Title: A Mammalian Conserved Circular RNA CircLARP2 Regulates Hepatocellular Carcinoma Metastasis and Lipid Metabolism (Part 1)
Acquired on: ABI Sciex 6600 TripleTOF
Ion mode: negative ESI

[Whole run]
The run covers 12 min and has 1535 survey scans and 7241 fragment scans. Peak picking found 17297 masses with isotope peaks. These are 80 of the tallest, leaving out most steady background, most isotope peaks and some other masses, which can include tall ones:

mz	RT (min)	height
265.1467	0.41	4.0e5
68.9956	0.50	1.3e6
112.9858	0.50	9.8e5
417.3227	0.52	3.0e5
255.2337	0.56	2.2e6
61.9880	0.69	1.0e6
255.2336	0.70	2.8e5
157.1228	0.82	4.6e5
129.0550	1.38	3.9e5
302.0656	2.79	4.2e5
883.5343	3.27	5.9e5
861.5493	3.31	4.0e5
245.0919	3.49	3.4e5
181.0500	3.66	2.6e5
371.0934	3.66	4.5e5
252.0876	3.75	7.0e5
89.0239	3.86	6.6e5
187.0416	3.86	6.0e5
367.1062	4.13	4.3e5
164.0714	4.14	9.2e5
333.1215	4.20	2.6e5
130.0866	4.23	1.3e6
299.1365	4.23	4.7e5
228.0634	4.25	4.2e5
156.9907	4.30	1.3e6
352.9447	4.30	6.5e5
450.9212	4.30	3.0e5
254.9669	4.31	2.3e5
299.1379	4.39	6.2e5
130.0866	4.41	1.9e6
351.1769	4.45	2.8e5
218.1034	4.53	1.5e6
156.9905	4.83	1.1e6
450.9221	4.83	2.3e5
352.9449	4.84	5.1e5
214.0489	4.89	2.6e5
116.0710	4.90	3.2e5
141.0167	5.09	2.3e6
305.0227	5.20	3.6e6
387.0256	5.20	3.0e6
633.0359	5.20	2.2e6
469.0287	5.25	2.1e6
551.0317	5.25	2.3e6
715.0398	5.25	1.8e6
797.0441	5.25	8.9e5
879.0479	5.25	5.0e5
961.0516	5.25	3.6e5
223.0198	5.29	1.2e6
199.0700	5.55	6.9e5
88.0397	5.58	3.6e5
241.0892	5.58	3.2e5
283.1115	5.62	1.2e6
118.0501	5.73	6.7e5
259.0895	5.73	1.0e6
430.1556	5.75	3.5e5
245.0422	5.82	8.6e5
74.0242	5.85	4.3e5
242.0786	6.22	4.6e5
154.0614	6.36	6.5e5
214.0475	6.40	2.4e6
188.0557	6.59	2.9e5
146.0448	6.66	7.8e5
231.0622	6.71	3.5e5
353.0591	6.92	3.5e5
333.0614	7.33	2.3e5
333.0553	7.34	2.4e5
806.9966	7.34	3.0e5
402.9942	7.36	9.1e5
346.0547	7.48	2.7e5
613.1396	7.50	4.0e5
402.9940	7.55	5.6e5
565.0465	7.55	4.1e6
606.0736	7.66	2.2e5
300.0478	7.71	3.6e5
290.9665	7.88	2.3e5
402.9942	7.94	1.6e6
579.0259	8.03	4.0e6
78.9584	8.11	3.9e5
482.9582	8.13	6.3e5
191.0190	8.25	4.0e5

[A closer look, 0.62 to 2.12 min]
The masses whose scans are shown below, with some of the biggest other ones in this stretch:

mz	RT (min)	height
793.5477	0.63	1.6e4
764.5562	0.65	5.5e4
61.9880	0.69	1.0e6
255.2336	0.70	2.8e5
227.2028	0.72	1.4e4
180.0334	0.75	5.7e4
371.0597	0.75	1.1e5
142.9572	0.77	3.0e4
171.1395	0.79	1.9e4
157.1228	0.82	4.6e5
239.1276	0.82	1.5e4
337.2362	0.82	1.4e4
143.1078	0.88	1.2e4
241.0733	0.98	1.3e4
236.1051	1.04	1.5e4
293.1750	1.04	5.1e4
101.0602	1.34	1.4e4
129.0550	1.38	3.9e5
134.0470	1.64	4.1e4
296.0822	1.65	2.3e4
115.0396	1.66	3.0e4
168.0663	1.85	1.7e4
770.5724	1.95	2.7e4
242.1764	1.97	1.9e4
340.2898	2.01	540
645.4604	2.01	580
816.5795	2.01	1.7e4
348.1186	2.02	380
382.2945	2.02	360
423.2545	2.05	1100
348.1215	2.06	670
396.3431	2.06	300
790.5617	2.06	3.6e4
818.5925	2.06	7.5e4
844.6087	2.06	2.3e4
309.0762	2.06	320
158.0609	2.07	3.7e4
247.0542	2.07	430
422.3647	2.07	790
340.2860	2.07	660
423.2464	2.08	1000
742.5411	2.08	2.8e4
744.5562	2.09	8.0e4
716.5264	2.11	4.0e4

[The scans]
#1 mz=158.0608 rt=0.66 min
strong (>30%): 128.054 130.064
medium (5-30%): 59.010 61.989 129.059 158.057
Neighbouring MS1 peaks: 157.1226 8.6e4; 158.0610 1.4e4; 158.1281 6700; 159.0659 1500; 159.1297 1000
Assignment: The ion is C10H8NO-. A better scan would help confirm this.

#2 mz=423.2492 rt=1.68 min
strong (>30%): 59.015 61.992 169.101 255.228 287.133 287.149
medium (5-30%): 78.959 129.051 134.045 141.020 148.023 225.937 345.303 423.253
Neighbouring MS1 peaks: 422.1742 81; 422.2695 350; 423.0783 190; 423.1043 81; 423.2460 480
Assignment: The ion is C20H40O7P-. A better scan would help confirm this. The spectrum may be mixed.

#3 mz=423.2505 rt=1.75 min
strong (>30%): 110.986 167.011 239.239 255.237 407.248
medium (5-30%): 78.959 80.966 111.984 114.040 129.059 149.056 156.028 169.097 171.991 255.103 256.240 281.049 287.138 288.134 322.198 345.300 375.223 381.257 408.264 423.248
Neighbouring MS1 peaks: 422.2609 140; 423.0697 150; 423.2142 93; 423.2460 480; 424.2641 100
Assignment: Likely formula C20H41O7P ([M-H]-, ion C20H40O7P-).

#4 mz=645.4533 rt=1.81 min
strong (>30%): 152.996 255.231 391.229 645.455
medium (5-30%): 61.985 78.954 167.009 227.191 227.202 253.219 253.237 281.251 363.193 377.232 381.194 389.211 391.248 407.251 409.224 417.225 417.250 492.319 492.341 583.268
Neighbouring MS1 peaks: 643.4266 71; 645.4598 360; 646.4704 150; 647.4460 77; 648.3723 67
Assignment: Lipid: PA 32:1 (C35H67O8P, [M-H]-). Only the total of carbons and double bonds is known.

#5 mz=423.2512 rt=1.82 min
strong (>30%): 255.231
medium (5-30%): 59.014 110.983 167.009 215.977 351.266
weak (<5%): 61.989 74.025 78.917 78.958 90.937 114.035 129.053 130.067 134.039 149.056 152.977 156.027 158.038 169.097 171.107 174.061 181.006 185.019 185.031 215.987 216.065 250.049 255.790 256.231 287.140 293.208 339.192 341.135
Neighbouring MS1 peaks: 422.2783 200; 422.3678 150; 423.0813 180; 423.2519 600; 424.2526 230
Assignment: Likely formula C20H41O7P ([M-H]-, ion C20H40O7P-). (p = 0.94). Class: Glycerophospholipids.
Candidates for C20H41O7P [M-H]-, with the chance of each: CCCCCCCCCCCCCCCC(=O)OCC(O)COP(=O)(O)OC, p=0.48 | (2-methoxy-3-phosphonooxypropyl) hexadecanoate, CCCCCCCCCCCCCCCC(=O)OCC(COP(=O)(O)O)OC, p=0.11 | not listed, p=0.41

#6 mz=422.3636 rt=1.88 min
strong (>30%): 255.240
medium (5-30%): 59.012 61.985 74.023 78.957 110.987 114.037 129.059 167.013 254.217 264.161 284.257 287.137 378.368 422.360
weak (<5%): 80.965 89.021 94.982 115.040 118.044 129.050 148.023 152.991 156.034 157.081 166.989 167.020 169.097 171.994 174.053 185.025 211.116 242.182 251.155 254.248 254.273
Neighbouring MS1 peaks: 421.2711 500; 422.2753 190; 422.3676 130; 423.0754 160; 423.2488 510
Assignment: Best ion formula, uncertain: C26H48NO3-. Much of the strong signal is not assigned to this ion. The spectrum may be mixed.

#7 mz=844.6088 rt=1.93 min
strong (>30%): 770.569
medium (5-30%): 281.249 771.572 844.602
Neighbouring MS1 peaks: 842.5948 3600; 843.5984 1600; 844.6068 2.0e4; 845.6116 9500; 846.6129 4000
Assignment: Probably PC 36:2, C44H84NO8P, as [M+CH3COO]-. (p = 0.88)

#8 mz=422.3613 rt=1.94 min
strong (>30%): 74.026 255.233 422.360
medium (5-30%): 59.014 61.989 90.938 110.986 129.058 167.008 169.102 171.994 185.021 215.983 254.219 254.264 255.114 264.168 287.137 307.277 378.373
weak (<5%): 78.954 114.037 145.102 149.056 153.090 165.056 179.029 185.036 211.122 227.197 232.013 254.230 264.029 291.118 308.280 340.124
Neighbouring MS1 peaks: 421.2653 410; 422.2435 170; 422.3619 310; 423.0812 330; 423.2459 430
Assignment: Best ion formula, uncertain: C26H48NO3-. A better scan would help confirm this. (p = 0.77) The spectrum may be mixed.

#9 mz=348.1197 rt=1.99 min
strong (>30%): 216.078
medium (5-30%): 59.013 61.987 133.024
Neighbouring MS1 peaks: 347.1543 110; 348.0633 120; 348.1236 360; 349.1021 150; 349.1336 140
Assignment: Losses from the precursor: C5H8O4 to 216.078. Best ion formula, uncertain: C16H18N3O6-. (p = 0.83)

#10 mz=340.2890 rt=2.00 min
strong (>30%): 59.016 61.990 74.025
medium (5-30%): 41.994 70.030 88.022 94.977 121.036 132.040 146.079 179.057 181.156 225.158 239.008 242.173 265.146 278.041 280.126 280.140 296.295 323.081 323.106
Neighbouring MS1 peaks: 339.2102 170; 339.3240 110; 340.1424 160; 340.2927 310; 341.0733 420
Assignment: Low-mass fragments fit 74.025 C2H4NO2-, 70.030 C3H4NO-. No confident formula. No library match.

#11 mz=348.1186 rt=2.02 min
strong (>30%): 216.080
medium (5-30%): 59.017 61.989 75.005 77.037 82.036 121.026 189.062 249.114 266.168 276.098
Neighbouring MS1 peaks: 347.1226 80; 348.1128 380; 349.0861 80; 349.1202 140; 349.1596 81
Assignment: Best ion formula, uncertain: C16H18N3O6-. A better scan would help confirm this. (p = 0.81)

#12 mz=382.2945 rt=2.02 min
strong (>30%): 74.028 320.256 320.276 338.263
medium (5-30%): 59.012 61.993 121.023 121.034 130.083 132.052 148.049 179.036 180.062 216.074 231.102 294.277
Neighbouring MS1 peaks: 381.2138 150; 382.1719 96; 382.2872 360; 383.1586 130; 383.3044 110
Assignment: Likely formula C22H41NO4 ([M-H]-, ion C22H40NO4-). Much of the strong signal is not assigned to this ion.

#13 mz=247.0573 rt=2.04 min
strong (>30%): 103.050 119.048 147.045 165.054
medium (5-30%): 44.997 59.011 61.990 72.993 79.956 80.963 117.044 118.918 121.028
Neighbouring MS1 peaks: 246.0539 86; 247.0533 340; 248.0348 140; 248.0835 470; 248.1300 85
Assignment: Low-mass fragments fit 103.050 C3H7N2O2-, 72.993 C2HO3-. No confident formula. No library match.

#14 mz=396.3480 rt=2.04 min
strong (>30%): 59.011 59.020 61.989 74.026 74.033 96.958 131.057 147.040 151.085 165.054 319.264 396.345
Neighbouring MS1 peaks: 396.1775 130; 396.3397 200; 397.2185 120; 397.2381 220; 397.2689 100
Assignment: Best ion formula, uncertain: C24H46NO3-.

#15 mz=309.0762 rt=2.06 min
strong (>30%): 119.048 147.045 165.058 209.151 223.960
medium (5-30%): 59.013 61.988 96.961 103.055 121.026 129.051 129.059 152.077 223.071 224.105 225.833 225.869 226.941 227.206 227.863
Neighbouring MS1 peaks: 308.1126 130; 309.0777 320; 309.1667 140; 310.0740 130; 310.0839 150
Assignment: Best ion formula, uncertain: C18H13O5-. Much of the strong signal is not assigned to this ion. The spectrum may be mixed.

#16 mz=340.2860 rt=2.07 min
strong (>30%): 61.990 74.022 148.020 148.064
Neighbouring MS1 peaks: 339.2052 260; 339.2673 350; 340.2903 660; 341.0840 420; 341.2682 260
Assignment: Best ion formula, uncertain: C20H38NO3-. Much of the strong signal is not assigned to this ion.

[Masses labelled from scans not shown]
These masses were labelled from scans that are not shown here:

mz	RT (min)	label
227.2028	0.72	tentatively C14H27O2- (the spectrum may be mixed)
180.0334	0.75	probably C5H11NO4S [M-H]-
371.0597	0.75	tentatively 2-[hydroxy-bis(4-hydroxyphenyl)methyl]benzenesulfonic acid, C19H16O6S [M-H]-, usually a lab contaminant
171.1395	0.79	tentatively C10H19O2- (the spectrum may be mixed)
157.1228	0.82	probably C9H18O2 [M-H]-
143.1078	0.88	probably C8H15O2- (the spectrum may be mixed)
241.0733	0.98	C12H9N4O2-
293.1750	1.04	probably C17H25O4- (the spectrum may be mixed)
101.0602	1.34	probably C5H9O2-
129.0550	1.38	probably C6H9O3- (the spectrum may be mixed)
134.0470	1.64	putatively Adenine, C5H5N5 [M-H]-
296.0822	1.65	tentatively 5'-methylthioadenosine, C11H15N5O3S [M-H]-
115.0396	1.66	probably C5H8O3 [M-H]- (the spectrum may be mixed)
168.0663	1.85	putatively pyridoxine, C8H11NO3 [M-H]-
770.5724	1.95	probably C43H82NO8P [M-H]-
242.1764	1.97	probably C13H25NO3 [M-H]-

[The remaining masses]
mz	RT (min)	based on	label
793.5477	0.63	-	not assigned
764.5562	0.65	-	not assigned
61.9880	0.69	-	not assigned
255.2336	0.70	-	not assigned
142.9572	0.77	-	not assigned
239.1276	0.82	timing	probably [M-H+CH3COONa]- of the molecule that gives 157.1228 (C9H18O2)
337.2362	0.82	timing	probably [2M+Na-2H]- of the molecule that gives 157.1228 (C9H18O2)
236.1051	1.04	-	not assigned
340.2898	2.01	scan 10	not assigned
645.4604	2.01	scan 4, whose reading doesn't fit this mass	not assigned
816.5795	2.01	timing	probably [M+HCOO]- of the molecule that gives 770.5724 (C43H82NO8P)
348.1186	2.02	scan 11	tentatively C16H18N3O6-
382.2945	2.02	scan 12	probably C22H41NO4 [M-H]- (the spectrum may be mixed)
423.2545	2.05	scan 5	probably C20H41O7P [M-H]-
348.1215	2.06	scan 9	tentatively C16H18N3O6-
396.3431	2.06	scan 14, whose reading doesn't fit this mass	not assigned
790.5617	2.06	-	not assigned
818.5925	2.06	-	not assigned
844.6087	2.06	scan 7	likely PC 36:2, C44H84NO8P [M+CH3COO]-
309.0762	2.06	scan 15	tentatively C18H13O5- (the spectrum may be mixed)
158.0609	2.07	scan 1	probably C10H8NO-
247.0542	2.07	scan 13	not assigned
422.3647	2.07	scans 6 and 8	tentatively C26H48NO3- (the spectrum may be mixed)
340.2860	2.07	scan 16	tentatively C20H38NO3- (the spectrum may be mixed)
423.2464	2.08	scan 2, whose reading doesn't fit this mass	not assigned
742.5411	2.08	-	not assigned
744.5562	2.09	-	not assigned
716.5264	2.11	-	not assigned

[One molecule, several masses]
- At 0.82 min, 3 masses probably come from one molecule, C9H18O2: 157.1228 [M-H]-, 239.1276 [M-H+CH3COONa]- and 337.2362 [2M+Na-2H]-.
- At 1.95 min, 2 masses probably come from one molecule, C43H82NO8P: 770.5724 [M-H]- and 816.5795 [M+HCOO]-.